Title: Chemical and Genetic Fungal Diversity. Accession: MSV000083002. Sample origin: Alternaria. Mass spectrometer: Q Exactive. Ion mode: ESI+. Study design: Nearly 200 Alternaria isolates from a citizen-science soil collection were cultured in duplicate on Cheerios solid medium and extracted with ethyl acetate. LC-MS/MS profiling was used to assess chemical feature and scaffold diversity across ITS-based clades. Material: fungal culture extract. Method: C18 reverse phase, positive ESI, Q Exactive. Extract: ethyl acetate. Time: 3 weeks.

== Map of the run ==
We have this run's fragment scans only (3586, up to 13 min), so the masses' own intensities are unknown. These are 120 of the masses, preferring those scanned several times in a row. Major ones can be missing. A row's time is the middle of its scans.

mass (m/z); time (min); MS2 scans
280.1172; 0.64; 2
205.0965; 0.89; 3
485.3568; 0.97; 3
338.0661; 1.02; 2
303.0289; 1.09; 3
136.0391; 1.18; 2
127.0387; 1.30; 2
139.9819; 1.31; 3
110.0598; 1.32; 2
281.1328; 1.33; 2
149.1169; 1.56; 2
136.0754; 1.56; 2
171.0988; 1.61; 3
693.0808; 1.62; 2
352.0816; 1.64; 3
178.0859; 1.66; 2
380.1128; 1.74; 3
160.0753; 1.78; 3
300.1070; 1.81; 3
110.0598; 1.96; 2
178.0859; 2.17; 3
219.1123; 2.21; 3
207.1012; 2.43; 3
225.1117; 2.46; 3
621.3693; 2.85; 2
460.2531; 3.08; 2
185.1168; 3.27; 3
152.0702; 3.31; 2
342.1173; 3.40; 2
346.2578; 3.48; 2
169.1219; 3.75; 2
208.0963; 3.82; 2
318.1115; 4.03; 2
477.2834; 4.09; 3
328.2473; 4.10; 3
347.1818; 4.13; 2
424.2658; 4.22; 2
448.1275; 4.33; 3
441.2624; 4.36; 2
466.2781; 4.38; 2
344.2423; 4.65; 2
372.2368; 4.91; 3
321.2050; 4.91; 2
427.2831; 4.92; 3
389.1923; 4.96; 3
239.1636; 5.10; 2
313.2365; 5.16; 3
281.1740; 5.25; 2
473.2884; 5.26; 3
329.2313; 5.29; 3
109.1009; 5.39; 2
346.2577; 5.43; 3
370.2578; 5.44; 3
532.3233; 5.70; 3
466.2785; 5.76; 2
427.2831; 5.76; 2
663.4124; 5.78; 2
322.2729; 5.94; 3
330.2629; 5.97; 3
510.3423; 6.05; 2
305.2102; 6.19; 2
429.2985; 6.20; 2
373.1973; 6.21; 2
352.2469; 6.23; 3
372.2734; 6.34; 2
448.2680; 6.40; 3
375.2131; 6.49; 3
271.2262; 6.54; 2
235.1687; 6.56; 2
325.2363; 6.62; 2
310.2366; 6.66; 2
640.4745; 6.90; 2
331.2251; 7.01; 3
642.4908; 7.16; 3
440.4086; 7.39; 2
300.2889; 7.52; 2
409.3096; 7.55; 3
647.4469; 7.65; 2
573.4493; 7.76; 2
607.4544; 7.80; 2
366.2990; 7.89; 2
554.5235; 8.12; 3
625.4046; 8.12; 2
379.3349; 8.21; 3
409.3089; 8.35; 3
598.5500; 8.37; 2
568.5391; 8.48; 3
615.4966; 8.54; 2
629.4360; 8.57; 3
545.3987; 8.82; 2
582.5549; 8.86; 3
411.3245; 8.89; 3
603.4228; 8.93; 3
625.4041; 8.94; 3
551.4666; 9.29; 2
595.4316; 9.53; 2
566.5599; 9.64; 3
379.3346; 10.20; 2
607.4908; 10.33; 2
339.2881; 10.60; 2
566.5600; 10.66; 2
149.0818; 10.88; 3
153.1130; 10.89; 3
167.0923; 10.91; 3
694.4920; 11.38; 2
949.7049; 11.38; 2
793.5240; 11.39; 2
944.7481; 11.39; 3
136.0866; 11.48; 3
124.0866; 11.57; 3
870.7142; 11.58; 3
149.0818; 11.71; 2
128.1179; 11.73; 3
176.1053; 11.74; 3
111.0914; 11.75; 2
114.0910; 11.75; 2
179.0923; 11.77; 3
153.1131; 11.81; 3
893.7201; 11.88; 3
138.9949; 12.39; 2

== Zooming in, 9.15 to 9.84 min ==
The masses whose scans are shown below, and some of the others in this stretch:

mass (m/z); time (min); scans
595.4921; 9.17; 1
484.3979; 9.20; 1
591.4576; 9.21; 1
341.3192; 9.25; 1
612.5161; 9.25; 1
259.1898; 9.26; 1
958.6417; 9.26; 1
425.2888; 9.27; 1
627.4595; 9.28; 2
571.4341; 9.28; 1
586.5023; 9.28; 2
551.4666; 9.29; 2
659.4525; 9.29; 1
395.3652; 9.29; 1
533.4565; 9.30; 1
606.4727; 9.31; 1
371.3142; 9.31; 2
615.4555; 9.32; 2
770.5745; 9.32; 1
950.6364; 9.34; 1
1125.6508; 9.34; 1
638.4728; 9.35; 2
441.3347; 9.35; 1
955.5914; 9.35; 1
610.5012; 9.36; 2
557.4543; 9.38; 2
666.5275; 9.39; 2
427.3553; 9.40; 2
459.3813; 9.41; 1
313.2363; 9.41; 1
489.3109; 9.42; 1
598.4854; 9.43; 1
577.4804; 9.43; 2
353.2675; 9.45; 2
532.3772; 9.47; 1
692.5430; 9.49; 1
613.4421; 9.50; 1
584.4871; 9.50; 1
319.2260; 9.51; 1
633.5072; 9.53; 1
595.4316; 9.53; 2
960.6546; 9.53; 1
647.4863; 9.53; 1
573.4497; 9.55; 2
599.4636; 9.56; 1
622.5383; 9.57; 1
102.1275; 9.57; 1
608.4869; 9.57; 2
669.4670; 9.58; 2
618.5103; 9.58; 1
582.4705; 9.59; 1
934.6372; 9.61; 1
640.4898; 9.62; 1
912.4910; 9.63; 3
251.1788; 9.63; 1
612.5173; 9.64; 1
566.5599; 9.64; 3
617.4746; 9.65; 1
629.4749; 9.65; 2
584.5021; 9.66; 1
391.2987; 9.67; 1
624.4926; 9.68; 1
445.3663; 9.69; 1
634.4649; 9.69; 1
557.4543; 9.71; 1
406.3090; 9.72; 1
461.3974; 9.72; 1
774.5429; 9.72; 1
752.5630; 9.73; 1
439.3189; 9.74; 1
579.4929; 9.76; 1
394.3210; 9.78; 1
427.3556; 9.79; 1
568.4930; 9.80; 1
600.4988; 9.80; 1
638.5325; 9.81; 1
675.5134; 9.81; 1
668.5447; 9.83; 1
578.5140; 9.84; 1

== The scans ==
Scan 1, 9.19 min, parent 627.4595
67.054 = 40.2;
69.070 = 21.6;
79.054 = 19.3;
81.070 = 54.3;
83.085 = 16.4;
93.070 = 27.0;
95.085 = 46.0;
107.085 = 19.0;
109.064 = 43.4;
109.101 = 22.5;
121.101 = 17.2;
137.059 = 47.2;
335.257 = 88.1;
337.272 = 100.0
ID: Ion formula probably C39H63O6+. A better scan would help confirm this. (p = 0.79).
Assigned peaks: m/z 337.272 C21H37O3+; m/z 335.257 C21H35O3+; m/z 137.059 C8H9O2+; m/z 109.101 C8H13+; m/z 109.064 C7H9O+; m/z 107.085 C8H11+; m/z 95.085 C7H11+; m/z 93.070 C7H9+; m/z 83.085 C6H11+; m/z 81.070 C6H9+; m/z 79.054 C6H7+; m/z 69.070 C5H9+; m/z 67.054 C5H7+

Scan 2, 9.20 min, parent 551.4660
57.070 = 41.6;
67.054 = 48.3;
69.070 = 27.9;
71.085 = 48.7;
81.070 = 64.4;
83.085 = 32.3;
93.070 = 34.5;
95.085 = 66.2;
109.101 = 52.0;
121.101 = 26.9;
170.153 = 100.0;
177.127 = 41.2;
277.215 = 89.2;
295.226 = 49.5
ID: Ion formula probably C34H63O5+. This ion alone may not settle the call. (p = 0.60).
Assigned peaks: m/z 295.226 C18H31O3+; m/z 277.215 C18H29O2+; m/z 177.127 C12H17O+; m/z 109.101 C8H13+; m/z 95.085 C7H11+; m/z 93.070 C7H9+; m/z 83.085 C6H11+; m/z 81.070 C6H9+; m/z 71.085 C5H11+; m/z 69.070 C5H9+; m/z 67.054 C5H7+; m/z 57.070 C4H9+

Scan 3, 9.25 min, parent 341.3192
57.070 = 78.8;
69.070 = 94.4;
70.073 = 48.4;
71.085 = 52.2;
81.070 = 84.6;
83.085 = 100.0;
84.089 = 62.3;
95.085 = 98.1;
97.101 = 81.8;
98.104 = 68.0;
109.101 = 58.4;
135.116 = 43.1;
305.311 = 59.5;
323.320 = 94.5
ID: Ion formula C25H41+; adduct and structure open. A better scan would help confirm this. (p = 0.98).
Assigned peaks: m/z 135.116 C10H15+; m/z 109.101 C8H13+; m/z 97.101 C7H13+; m/z 95.085 C7H11+; m/z 83.085 C6H11+; m/z 81.070 C6H9+; m/z 71.085 C5H11+; m/z 69.070 C5H9+; m/z 57.070 C4H9+

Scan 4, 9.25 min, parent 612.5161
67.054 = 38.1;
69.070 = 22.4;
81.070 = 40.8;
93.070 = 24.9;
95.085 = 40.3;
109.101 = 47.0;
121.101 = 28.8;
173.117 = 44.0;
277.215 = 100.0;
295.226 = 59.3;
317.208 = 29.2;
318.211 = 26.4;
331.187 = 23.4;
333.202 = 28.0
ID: Ion C36H70NO6+, likely [M+NH4]+ of C36H66O6; structure open. A better scan would help confirm this. (p = 0.79).
Assigned peaks: m/z 295.226 C18H31O3+; m/z 277.215 C18H29O2+; m/z 173.117 C9H17O3+; m/z 109.101 C8H13+; m/z 95.085 C7H11+; m/z 93.070 C7H9+; m/z 81.070 C6H9+; m/z 69.070 C5H9+; m/z 67.054 C5H7+

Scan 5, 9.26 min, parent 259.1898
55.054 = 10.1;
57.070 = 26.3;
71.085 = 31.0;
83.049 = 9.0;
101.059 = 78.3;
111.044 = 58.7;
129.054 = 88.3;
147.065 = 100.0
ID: [M+H]+ of C14H26O4; probably Mono(2-ethylhexyl) adipate, CCCCC(CC)COC(=O)CCCCC(=O)O or a near isomer. (p = 0.83). Class: Fatty Acyls.
Assigned peaks: m/z 147.065 C6H11O4+; m/z 129.054 C6H9O3+; m/z 111.044 C6H7O2+; m/z 101.059 C5H9O2+; m/z 83.049 C5H7O+; m/z 71.085 C5H11+; m/z 57.070 C4H9+; m/z 55.054 C4H7+
Structure candidates for C14H26O4 [M+H]+, most likely first: 40% Mono(2-ethylhexyl) adipate, CCCCC(CC)COC(=O)CCCCC(=O)O; 4% Diisobutyl adipate, CC(C)COC(=O)CCCCC(=O)OCC(C)C; 56% something else

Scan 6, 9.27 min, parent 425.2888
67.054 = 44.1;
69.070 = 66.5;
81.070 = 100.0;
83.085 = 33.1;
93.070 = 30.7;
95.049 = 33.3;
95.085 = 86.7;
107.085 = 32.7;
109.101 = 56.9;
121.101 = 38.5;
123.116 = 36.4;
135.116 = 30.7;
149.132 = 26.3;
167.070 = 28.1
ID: Low-mass fragments fit 167.070 C9H11O3+, 149.132 C11H17+, 135.116 C10H15+, 123.116 C9H15+, 109.101 C8H13+, 107.085 C8H11+, 95.085 C7H11+, 95.049 C6H7O+, 93.070 C7H9+, 83.085 C6H11+, 81.070 C6H9+, 69.070 C5H9+, 67.054 C5H7+.

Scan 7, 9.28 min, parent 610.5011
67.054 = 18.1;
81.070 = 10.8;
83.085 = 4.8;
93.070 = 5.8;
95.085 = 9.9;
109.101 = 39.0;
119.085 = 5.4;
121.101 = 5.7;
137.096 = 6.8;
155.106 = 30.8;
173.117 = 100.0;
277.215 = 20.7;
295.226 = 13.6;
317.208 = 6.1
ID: Ion C36H68NO6+, likely [M+NH4]+ of C36H64O6; structure open. (p = 0.95).
Assigned peaks: m/z 295.226 C18H31O3+; m/z 277.215 C18H29O2+; m/z 173.117 C9H17O3+; m/z 155.106 C9H15O2+; m/z 137.096 C9H13O+; m/z 119.085 C9H11+; m/z 109.101 C8H13+; m/z 95.085 C7H11+; m/z 93.070 C7H9+; m/z 83.085 C6H11+; m/z 81.070 C6H9+; m/z 67.054 C5H7+

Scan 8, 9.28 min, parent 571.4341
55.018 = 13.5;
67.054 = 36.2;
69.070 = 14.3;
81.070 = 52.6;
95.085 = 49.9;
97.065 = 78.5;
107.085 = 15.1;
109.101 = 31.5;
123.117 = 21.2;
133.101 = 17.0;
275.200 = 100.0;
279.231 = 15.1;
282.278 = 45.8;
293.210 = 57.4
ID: Formula candidates: C36H59O5+, score 0.89. Under C36H59O5+: peaks explained: 293.210 C18H29O3+, 279.231 C18H31O2+, 275.200 C18H27O2+, 123.117 C9H15+, 109.101 C8H13+, 107.085 C8H11+, 97.065 C6H9O+, 95.085 C7H11+, 81.070 C6H9+, 69.070 C5H9+, 67.054 C5H7+, 55.018 C3H3O+.

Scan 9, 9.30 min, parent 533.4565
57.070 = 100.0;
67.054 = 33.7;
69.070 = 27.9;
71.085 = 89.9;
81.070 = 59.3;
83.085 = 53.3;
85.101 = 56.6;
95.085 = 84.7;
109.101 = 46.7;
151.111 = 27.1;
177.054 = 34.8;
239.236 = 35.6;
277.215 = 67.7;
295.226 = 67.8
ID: Low-mass fragments fit 151.111 C10H15O+, 109.101 C8H13+, 95.085 C7H11+, 85.101 C6H13+, 83.085 C6H11+, 81.070 C6H9+, 71.085 C5H11+, 69.070 C5H9+, 67.054 C5H7+, 57.070 C4H9+.

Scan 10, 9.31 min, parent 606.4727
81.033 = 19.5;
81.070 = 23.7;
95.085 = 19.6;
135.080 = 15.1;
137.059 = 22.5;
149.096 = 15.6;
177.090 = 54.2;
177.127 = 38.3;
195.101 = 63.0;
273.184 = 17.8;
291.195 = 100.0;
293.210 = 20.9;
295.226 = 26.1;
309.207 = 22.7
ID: Ion formula probably C36H64NO6+. A better scan would help confirm this. (p = 0.65).
Assigned peaks: m/z 309.207 C21H27NO+•; m/z 295.226 C18H31O3+; m/z 293.210 C18H29O3+; m/z 291.195 C18H27O3+; m/z 273.184 C18H25O2+; m/z 195.101 C11H15O3+; m/z 177.127 C12H17O+; m/z 177.090 C11H13O2+; m/z 149.096 C10H13O+; m/z 137.059 C8H9O2+; m/z 135.080 C9H11O+; m/z 95.085 C7H11+; m/z 81.070 C6H9+; m/z 81.033 C5H5O+

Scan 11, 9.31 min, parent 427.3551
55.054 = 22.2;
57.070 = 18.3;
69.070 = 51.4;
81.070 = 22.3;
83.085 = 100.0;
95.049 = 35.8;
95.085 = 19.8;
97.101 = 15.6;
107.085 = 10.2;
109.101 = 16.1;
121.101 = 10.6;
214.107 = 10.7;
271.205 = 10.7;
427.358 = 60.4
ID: Ion C29H47O2+, likely [M+H]+ of C29H46O2; structure open. (p = 0.94).
Assigned peaks: m/z 427.358 precursor; m/z 271.205 C19H27O+; m/z 109.101 C8H13+; m/z 107.085 C8H11+; m/z 97.101 C7H13+; m/z 95.085 C7H11+; m/z 95.049 C6H7O+; m/z 83.085 C6H11+; m/z 81.070 C6H9+; m/z 69.070 C5H9+; m/z 57.070 C4H9+; m/z 55.054 C4H7+
Structure candidates for C29H46O2 [M+H]+, most likely first: 10% 6-Hydroxystigmasta-4,22-dien-3-one, CCC(C=CC(C)C1CCC2C3CC(O)C4=CC(=O)CCC4(C)C3CCC12C)C(C)C; 10% 7-Oxostigmasterol, CCC(C=CC(C)C1CCC2C3C(=O)C=C4CC(O)CCC4(C)C3CCC12C)C(C)C; 7% CCC(C=CC(C)C1CCC2C3CC(=O)C4CC5OC5CC4(C)C3CCC12C)C(C)C; 4% CCC(C=CC(C)C1CCC2C3CC=C4CC(O)CC(=O)C4(C)C3CCC12C)C(C)C; 69% something else

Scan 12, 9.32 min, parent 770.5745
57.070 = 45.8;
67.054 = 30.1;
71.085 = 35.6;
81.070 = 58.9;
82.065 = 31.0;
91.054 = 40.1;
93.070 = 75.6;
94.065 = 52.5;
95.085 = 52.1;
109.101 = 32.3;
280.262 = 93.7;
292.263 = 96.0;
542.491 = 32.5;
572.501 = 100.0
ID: Low-mass fragments fit 109.101 C8H13+, 95.085 C7H11+, 94.065 C6H8N+, 93.070 C7H9+, 91.054 C7H7+, 82.065 C5H8N+, 81.070 C6H9+, 71.085 C5H11+, 67.054 C5H7+, 57.070 C4H9+. Commonly read as 91.054 (benzyl or tropylium), though other structures fit.

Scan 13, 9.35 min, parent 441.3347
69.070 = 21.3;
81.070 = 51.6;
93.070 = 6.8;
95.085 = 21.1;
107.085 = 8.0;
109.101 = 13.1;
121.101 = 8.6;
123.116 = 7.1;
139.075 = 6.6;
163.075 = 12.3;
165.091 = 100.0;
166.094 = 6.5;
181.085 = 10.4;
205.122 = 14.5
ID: Ion C29H45O3+, likely [M+H]+ of C29H44O3; structure open. (p = 0.81).
Assigned peaks: m/z 205.122 C13H17O2+; m/z 181.085 C10H13O3+; m/z 165.091 C10H13O2+; m/z 163.075 C10H11O2+; m/z 139.075 C8H11O2+; m/z 123.116 C9H15+; m/z 109.101 C8H13+; m/z 107.085 C8H11+; m/z 95.085 C7H11+; m/z 93.070 C7H9+; m/z 81.070 C6H9+; m/z 69.070 C5H9+
Structure candidates for C29H44O3 [M+H]+, most likely first: 41% Vatiquinone, CC(C)=CCCC(C)=CCCC(C)=CCCC(C)(O)CCC1=C(C)C(=O)C(C)=C(C)C1=O; 13% 13'-hydroxy-alpha-tocotrienol, CC(=CCCC(C)=CCCC(C)=CCCC1(C)CCc2c(C)c(O)c(C)c(C)c2O1)CO; 6% CC(C)=CCCC(C)=CCCC(C)=CCCC1(C)CCc2c(CO)c(O)c(C)c(C)c2O1; 40% something else

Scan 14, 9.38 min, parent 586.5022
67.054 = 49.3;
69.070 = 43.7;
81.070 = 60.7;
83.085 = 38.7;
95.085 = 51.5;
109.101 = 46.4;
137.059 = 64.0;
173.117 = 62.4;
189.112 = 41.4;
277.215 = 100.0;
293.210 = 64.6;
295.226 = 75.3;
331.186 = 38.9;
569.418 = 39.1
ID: Ion formula C34H68NO6+; adduct and structure open. A better scan would help confirm this. (p = 0.93).
Assigned peaks: m/z 295.226 C18H31O3+; m/z 293.210 C18H29O3+; m/z 277.215 C18H29O2+; m/z 189.112 C9H17O4+; m/z 173.117 C9H17O3+; m/z 137.059 C8H9O2+; m/z 109.101 C8H13+; m/z 95.085 C7H11+; m/z 83.085 C6H11+; m/z 81.070 C6H9+; m/z 69.070 C5H9+; m/z 67.054 C5H7+

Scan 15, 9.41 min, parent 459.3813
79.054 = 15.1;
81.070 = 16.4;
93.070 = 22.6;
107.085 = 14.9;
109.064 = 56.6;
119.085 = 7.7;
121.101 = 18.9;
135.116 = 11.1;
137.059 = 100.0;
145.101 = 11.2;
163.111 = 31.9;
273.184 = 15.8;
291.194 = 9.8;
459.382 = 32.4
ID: Ion formula C30H51O3+; adduct and structure open. (p = 0.94).
Assigned peaks: m/z 459.382 precursor; m/z 291.194 C18H27O3+; m/z 273.184 C18H25O2+; m/z 163.111 C11H15O+; m/z 145.101 C11H13+; m/z 137.059 C8H9O2+; m/z 135.116 C10H15+; m/z 119.085 C9H11+; m/z 109.064 C7H9O+; m/z 107.085 C8H11+; m/z 93.070 C7H9+; m/z 81.070 C6H9+; m/z 79.054 C6H7+

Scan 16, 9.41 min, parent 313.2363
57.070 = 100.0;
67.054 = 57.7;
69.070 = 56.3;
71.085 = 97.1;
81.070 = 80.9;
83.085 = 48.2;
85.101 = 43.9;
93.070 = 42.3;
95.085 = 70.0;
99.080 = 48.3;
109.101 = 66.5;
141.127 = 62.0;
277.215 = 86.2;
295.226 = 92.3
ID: Ion formula C18H33O4+; adduct and structure open. (p = 1.00).
Assigned peaks: m/z 295.226 C18H31O3+; m/z 277.215 C18H29O2+; m/z 141.127 C9H17O+; m/z 109.101 C8H13+; m/z 99.080 C6H11O+; m/z 95.085 C7H11+; m/z 93.070 C7H9+; m/z 85.101 C6H13+; m/z 83.085 C6H11+; m/z 81.070 C6H9+; m/z 71.085 C5H11+; m/z 69.070 C5H9+; m/z 67.054 C5H7+; m/z 57.070 C4H9+

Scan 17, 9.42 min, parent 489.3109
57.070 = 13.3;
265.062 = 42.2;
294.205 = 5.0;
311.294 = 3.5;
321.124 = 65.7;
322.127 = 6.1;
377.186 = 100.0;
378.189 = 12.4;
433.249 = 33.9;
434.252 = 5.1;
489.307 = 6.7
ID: Ion C29H46O4P+, likely [M+H]+ of C29H45O4P; structure open. (p = 0.96).
Assigned peaks: m/z 489.307 precursor; m/z 433.249 C25H38O4P+; m/z 377.186 C21H30O4P+; m/z 321.124 C17H22O4P+; m/z 265.062 C13H14O4P+; m/z 57.070 C4H9+

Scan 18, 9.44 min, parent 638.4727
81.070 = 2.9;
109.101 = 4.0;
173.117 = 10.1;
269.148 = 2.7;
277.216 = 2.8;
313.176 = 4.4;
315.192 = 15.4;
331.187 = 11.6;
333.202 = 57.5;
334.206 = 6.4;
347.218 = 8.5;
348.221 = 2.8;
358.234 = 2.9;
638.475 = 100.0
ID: Ion formula probably C38H65NNaO5+. This ion alone may not settle the call. (p = 0.58).
Assigned peaks: m/z 638.475 precursor; m/z 358.234 C20H33NNaO3+; m/z 347.218 C19H32NaO4+; m/z 333.202 C18H30NaO4+; m/z 331.187 C18H28NaO4+; m/z 315.192 C18H28NaO3+; m/z 313.176 C18H26NaO3+; m/z 277.216 C18H29O2+; m/z 173.117 C9H17O3+; m/z 109.101 C8H13+; m/z 81.070 C6H9+

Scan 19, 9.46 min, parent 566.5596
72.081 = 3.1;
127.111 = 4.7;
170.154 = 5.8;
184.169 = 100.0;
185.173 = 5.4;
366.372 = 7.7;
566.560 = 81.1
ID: Ion C35H72N3O2+, likely [M+H]+ of C35H71N3O2; structure open. (p = 0.88).
Assigned peaks: m/z 566.560 precursor; m/z 366.372 C24H48NO+; m/z 184.169 C11H22NO+; m/z 170.154 C10H20NO+; m/z 127.111 C8H15O+
Structure candidates for C35H71N3O2 [M+H]+, most likely first: 14% CCCCCCCCCCCCCCCCCCCC(=O)NCCCCNCCCNC(=O)CCCCCCC (in silico); 86% something else

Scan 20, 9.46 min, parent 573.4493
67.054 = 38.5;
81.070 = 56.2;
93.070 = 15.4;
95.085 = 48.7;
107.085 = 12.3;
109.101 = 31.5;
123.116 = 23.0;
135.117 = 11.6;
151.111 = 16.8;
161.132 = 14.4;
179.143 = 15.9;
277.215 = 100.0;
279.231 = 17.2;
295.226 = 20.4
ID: Ion formula probably C36H61O5+. (p = 0.55).
Assigned peaks: m/z 295.226 C18H31O3+; m/z 279.231 C18H31O2+; m/z 277.215 C18H29O2+; m/z 179.143 C12H19O+; m/z 161.132 C12H17+; m/z 151.111 C10H15O+; m/z 135.117 C10H15+; m/z 123.116 C9H15+; m/z 109.101 C8H13+; m/z 107.085 C8H11+; m/z 95.085 C7H11+; m/z 93.070 C7H9+; m/z 81.070 C6H9+; m/z 67.054 C5H7+

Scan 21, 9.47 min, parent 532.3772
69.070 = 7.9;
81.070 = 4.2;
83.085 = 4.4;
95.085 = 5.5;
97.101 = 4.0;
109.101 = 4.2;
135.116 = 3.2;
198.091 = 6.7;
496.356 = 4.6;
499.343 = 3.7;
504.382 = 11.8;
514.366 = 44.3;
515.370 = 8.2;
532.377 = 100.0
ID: Ion formula probably C35H50NO3+. (p = 0.77).
Assigned peaks: m/z 532.377 precursor; m/z 514.366 C35H48NO2+; m/z 504.382 C34H50NO2+; m/z 496.356 C35H46NO+; m/z 198.091 C13H12NO+; m/z 135.116 C10H15+; m/z 109.101 C8H13+; m/z 97.101 C7H13+; m/z 95.085 C7H11+; m/z 83.085 C6H11+; m/z 81.070 C6H9+; m/z 69.070 C5H9+

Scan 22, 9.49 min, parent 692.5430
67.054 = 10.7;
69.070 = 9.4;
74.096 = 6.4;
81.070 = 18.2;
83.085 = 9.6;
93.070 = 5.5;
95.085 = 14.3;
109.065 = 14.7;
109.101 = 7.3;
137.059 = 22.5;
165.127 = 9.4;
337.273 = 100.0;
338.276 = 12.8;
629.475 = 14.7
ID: Ion formula probably C41H74NO7+. (p = 0.59).
Assigned peaks: m/z 629.475 C39H65O6+; m/z 337.273 C21H37O3+; m/z 165.127 C11H17O+; m/z 137.059 C8H9O2+; m/z 109.101 C8H13+; m/z 109.065 C7H9O+; m/z 95.085 C7H11+; m/z 93.070 C7H9+; m/z 83.085 C6H11+; m/z 81.070 C6H9+; m/z 69.070 C5H9+; m/z 67.054 C5H7+

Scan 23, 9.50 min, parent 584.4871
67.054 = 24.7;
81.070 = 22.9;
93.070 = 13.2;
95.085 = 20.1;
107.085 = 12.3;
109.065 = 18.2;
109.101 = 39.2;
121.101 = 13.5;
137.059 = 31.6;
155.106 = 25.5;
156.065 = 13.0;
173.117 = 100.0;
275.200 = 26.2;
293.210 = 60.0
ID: Ion formula probably C34H66NO6+. This spectrum alone may not be enough to confirm it. (p = 0.67).
Assigned peaks: m/z 293.210 C18H29O3+; m/z 275.200 C18H27O2+; m/z 173.117 C9H17O3+; m/z 156.065 C7H10NO3+; m/z 155.106 C9H15O2+; m/z 137.059 C8H9O2+; m/z 109.101 C8H13+; m/z 109.065 C7H9O+; m/z 107.085 C8H11+; m/z 95.085 C7H11+; m/z 93.070 C7H9+; m/z 81.070 C6H9+; m/z 67.054 C5H7+

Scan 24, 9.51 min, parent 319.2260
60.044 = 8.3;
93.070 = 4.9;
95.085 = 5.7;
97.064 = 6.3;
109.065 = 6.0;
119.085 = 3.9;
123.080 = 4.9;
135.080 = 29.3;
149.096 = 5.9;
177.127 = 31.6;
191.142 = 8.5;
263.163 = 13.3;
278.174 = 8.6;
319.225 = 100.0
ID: Ion formula C20H31O3+; adduct and structure open. (p = 1.00).
Assigned peaks: m/z 319.225 precursor; m/z 263.163 C16H23O3+; m/z 191.142 C13H19O+; m/z 177.127 C12H17O+; m/z 149.096 C10H13O+; m/z 135.080 C9H11O+; m/z 123.080 C8H11O+; m/z 119.085 C9H11+; m/z 109.065 C7H9O+; m/z 97.064 C6H9O+; m/z 95.085 C7H11+; m/z 93.070 C7H9+

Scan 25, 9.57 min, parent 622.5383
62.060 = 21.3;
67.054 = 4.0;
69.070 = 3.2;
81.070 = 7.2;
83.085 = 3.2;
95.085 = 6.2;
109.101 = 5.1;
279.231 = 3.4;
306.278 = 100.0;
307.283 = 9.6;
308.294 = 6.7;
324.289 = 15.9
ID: Ion formula C38H72NO5+; adduct and structure open. (p = 0.95).
Assigned peaks: m/z 324.289 C20H38NO2+; m/z 308.294 C20H38NO+; m/z 306.278 C20H36NO+; m/z 109.101 C8H13+; m/z 95.085 C7H11+; m/z 81.070 C6H9+; m/z 67.054 C5H7+; m/z 62.060 C2H8NO+

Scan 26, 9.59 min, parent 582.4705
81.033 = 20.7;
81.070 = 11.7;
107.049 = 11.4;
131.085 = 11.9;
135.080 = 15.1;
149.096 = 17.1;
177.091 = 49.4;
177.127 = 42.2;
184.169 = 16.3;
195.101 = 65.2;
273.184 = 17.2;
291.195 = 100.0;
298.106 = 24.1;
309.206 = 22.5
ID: Ion C34H64NO6+, likely [M+NH4]+ of C34H60O6; structure open. (p = 0.78).
Assigned peaks: m/z 309.206 C18H29O4+; m/z 291.195 C18H27O3+; m/z 273.184 C18H25O2+; m/z 195.101 C11H15O3+; m/z 184.169 C11H22NO+; m/z 177.127 C12H17O+; m/z 177.091 C11H13O2+; m/z 149.096 C10H13O+; m/z 135.080 C9H11O+; m/z 131.085 C10H11+; m/z 107.049 C7H7O+; m/z 81.070 C6H9+; m/z 81.033 C5H5O+

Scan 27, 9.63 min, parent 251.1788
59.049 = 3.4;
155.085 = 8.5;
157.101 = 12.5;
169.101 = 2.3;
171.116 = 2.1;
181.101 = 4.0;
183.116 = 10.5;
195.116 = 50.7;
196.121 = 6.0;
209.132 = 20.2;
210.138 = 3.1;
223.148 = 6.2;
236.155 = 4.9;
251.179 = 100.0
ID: Ion formula C19H23+; adduct and structure open. (p = 0.99).
Assigned peaks: m/z 251.179 precursor; m/z 223.148 C17H19+; m/z 209.132 C16H17+; m/z 195.116 C15H15+; m/z 183.116 C14H15+; m/z 181.101 C14H13+; m/z 171.116 C13H15+; m/z 169.101 C13H13+; m/z 157.101 C12H13+; m/z 155.085 C12H11+

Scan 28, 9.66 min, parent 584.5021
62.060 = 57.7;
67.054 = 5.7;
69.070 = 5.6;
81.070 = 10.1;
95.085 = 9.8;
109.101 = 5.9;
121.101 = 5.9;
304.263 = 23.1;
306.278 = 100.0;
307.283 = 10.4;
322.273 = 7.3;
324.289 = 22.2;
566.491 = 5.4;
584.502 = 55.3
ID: Ion C38H66NO3+, likely [M+H]+ of C38H65NO3; structure open. (p = 0.71).
Assigned peaks: m/z 584.502 precursor; m/z 566.491 C38H64NO2+; m/z 324.289 C20H38NO2+; m/z 322.273 C20H36NO2+; m/z 306.278 C20H36NO+; m/z 304.263 C20H34NO+; m/z 109.101 C8H13+; m/z 95.085 C7H11+; m/z 81.070 C6H9+; m/z 69.070 C5H9+; m/z 67.054 C5H7+; m/z 62.060 C2H8NO+
Structure candidates for C38H65NO3 [M+H]+, most likely first: 10% CCC=CCC=CCC=CCCCCCCCC(=O)OCCNC(=O)CCCCCCCC=CCC=CCCCCC (in silico); 5% CCC=CCC=CCC=CCCCCCCCC(=O)N(CCO)C(=O)CCCCCCCC=CCC=CCCCCC (in silico); 85% something else

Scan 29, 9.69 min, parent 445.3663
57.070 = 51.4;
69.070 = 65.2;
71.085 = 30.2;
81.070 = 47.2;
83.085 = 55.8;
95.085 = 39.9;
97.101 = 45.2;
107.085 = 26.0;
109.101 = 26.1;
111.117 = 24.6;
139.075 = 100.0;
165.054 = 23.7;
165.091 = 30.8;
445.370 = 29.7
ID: Ion formula C29H49O3+; adduct and structure open. (p = 0.98).
Assigned peaks: m/z 445.370 precursor; m/z 165.091 C10H13O2+; m/z 165.054 C9H9O3+; m/z 139.075 C8H11O2+; m/z 111.117 C8H15+; m/z 109.101 C8H13+; m/z 107.085 C8H11+; m/z 97.101 C7H13+; m/z 95.085 C7H11+; m/z 83.085 C6H11+; m/z 81.070 C6H9+; m/z 71.085 C5H11+; m/z 69.070 C5H9+; m/z 57.070 C4H9+
Structure candidates for C29H48O3 [M+H]+, most likely first: 6% CC(=CC(=O)c1c(C)c(O)c(C)c(C)c1O)CCCC(C)CCCC(C)CCCC(C)C; 3% CC(=CCC1=C(C)C(=O)C2(C)OC2(C)C1=O)CCCC(C)CCCC(C)CCCC(C)C; 3% Cc1c(C)c2c(c(C=O)c1O)CCC(C)(CCCC(C)CCCC(C)CCCC(C)C)O2; 3% Cc1cc2c(c(C)c1O)C(=O)CC(C)(CCCC(C)CCCC(C)CCCCC(C)C)O2 (in silico); 85% something else

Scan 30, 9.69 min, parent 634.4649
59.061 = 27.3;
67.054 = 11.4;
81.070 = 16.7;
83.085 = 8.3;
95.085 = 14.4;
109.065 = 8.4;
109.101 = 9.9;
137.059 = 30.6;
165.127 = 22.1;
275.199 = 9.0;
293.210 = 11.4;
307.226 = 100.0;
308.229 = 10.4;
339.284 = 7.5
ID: Ion formula probably C37H64NO7+. (p = 0.63).
Assigned peaks: m/z 307.226 C19H31O3+; m/z 293.210 C18H29O3+; m/z 275.199 C18H27O2+; m/z 165.127 C11H17O+; m/z 137.059 C8H9O2+; m/z 109.101 C8H13+; m/z 109.065 C7H9O+; m/z 95.085 C7H11+; m/z 83.085 C6H11+; m/z 81.070 C6H9+; m/z 67.054 C5H7+

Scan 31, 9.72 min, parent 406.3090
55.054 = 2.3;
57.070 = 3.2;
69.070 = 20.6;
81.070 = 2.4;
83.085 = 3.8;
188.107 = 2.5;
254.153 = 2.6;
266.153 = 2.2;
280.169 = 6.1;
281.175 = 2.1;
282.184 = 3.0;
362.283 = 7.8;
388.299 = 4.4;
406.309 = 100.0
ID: Ion formula probably C28H40NO+. This ion alone may not settle the call. (p = 0.54).
Assigned peaks: m/z 406.309 precursor; m/z 388.299 C28H38N+; m/z 362.283 C26H36N+; m/z 282.184 C19H24NO+; m/z 280.169 C19H22NO+; m/z 266.153 C18H20NO+; m/z 254.153 C17H20NO+; m/z 188.107 C12H14NO+; m/z 83.085 C6H11+; m/z 81.070 C6H9+; m/z 69.070 C5H9+; m/z 57.070 C4H9+; m/z 55.054 C4H7+

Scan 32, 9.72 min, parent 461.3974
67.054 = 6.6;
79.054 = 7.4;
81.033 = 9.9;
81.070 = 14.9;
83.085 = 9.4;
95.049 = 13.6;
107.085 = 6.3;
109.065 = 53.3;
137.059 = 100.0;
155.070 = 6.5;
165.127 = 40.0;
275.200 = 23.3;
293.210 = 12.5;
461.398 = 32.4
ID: Ion formula probably C30H53O3+. (p = 0.62).
Assigned peaks: m/z 461.398 precursor; m/z 293.210 C18H29O3+; m/z 275.200 C18H27O2+; m/z 165.127 C11H17O+; m/z 155.070 C8H11O3+; m/z 137.059 C8H9O2+; m/z 109.065 C7H9O+; m/z 107.085 C8H11+; m/z 95.049 C6H7O+; m/z 83.085 C6H11+; m/z 81.070 C6H9+; m/z 81.033 C5H5O+; m/z 79.054 C6H7+; m/z 67.054 C5H7+

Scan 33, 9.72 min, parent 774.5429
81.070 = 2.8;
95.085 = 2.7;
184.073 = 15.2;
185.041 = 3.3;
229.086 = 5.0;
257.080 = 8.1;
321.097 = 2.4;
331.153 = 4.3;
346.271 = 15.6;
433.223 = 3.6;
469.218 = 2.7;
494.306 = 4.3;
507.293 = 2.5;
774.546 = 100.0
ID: Formula only (level 4): ion C45H77NO7P+; adduct uncertain.
Assigned peaks: m/z 774.546 precursor; m/z 257.080 C15H13O4+; m/z 229.086 C14H13O3+; m/z 184.073 C5H15NO4P+; m/z 95.085 C7H11+; m/z 81.070 C6H9+

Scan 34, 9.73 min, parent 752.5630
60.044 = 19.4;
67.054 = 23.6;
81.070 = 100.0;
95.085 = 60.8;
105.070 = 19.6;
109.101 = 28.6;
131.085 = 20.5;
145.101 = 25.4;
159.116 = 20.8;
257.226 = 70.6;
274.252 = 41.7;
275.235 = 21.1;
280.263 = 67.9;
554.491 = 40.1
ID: Probably HexCer 37:4;O3, C43H77NO9, as [M+H]+. (p = 0.73).
Assigned peaks: m/z 554.491 C37H64NO2+; m/z 280.263 C18H34NO+; m/z 274.252 C19H32N+; m/z 257.226 C19H29+; m/z 159.116 C12H15+; m/z 145.101 C11H13+; m/z 131.085 C10H11+; m/z 109.101 C8H13+; m/z 105.070 C8H9+; m/z 95.085 C7H11+; m/z 81.070 C6H9+; m/z 67.054 C5H7+; m/z 60.044 C2H6NO+

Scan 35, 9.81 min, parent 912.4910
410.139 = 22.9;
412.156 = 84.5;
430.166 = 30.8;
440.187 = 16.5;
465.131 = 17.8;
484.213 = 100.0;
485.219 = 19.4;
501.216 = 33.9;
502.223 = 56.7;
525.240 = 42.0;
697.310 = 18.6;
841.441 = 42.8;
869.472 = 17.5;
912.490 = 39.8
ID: No annotation.

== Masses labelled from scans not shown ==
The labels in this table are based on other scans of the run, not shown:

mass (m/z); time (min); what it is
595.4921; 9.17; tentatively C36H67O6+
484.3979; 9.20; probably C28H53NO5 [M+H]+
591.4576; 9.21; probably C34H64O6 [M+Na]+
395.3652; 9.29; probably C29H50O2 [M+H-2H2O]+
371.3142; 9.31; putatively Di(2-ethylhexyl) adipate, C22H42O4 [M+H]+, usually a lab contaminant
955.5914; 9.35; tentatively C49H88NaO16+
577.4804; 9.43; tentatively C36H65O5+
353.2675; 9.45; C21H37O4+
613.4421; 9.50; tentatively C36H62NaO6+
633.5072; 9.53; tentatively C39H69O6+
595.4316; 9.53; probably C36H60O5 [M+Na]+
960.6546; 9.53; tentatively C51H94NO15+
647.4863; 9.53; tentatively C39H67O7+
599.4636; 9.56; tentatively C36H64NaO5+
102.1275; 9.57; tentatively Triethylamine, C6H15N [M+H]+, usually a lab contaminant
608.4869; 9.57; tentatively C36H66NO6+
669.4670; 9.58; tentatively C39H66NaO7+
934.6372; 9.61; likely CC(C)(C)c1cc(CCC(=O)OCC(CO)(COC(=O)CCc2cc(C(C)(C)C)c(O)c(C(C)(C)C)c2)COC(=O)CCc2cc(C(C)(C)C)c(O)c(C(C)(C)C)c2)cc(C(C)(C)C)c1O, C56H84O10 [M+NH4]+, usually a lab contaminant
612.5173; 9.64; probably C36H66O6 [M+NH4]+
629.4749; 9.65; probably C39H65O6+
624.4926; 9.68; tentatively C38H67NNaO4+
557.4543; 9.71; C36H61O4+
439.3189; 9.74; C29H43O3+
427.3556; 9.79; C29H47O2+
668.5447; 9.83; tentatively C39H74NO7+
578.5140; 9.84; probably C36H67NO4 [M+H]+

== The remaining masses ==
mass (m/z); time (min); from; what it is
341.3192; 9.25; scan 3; probably C25H41+
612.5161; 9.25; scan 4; probably C36H66O6 [M+NH4]+
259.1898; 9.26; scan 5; likely Mono(2-ethylhexyl) adipate or an isomer, C14H26O4 [M+H]+, usually a lab contaminant
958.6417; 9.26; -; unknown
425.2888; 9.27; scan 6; unknown
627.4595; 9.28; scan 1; tentatively C39H63O6+
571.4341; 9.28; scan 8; unknown
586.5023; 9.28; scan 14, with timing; probably [M+NH4]+ of the molecule that gives 591.4576 (C34H64O6)
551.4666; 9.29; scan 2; tentatively C34H63O5+
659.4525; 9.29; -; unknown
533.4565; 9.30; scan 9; unknown
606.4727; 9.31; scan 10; tentatively C36H64NO6+
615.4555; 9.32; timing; probably [M+Na]+ of the molecule that gives 610.5012 (C36H64O6)
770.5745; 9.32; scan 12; unknown
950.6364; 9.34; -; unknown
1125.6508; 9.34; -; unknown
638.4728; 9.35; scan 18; tentatively C38H65NNaO5+
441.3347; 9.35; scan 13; probably C29H44O3 [M+H]+
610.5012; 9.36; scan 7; probably C36H64O6 [M+NH4]+
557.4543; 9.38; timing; probably [M+H-2H2O]+ of the molecule that gives 610.5012 (C36H64O6)
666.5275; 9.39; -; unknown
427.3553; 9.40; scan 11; probably C29H46O2 [M+H]+
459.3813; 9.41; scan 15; C30H51O3+
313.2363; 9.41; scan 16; C18H33O4+
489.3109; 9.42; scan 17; probably C29H45O4P [M+H]+
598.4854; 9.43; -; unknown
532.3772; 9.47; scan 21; tentatively C35H50NO3+
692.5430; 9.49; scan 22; tentatively C41H74NO7+
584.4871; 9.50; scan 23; tentatively C34H66NO6+
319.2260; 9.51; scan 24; C20H31O3+
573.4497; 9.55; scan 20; tentatively C36H61O5+
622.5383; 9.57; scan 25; C38H72NO5+
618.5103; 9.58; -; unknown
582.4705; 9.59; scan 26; probably C34H60O6 [M+NH4]+
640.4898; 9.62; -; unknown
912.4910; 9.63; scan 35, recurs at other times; unknown (perhaps background, or a peak's tail)
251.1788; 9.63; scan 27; C19H23+
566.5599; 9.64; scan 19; probably C35H71N3O2 [M+H]+
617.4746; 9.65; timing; probably [M+Na]+ of the molecule that gives 612.5173 (C36H66O6)
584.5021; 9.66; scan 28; probably C38H65NO3 [M+H]+
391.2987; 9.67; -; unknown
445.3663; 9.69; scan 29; C29H49O3+
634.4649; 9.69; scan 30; tentatively C37H64NO7+
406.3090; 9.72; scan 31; tentatively C28H40NO+
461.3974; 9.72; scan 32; tentatively C30H53O3+
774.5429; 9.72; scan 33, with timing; C45H77NO7P+, though it may just be [M+Na]+ of the molecule that gives 752.5630 (likely HexCer 37:4;O3)
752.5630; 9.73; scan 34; likely HexCer 37:4;O3, C43H77NO9 [M+H]+
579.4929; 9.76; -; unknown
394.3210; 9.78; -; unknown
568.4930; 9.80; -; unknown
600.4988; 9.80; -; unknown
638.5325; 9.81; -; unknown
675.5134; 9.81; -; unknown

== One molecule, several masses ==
- At 9.21 min, 2 masses probably come from one molecule, C34H64O6: 591.4576 [M+Na]+ and 586.5023 [M+NH4]+.
- At 9.36 min, 3 masses probably come from one molecule, C36H64O6: 610.5012 [M+NH4]+, 615.4555 [M+Na]+ and 557.4543 [M+H-2H2O]+.
- At 9.64 min, 2 masses probably come from one molecule, C36H66O6: 612.5173 [M+NH4]+ and 617.4746 [M+Na]+.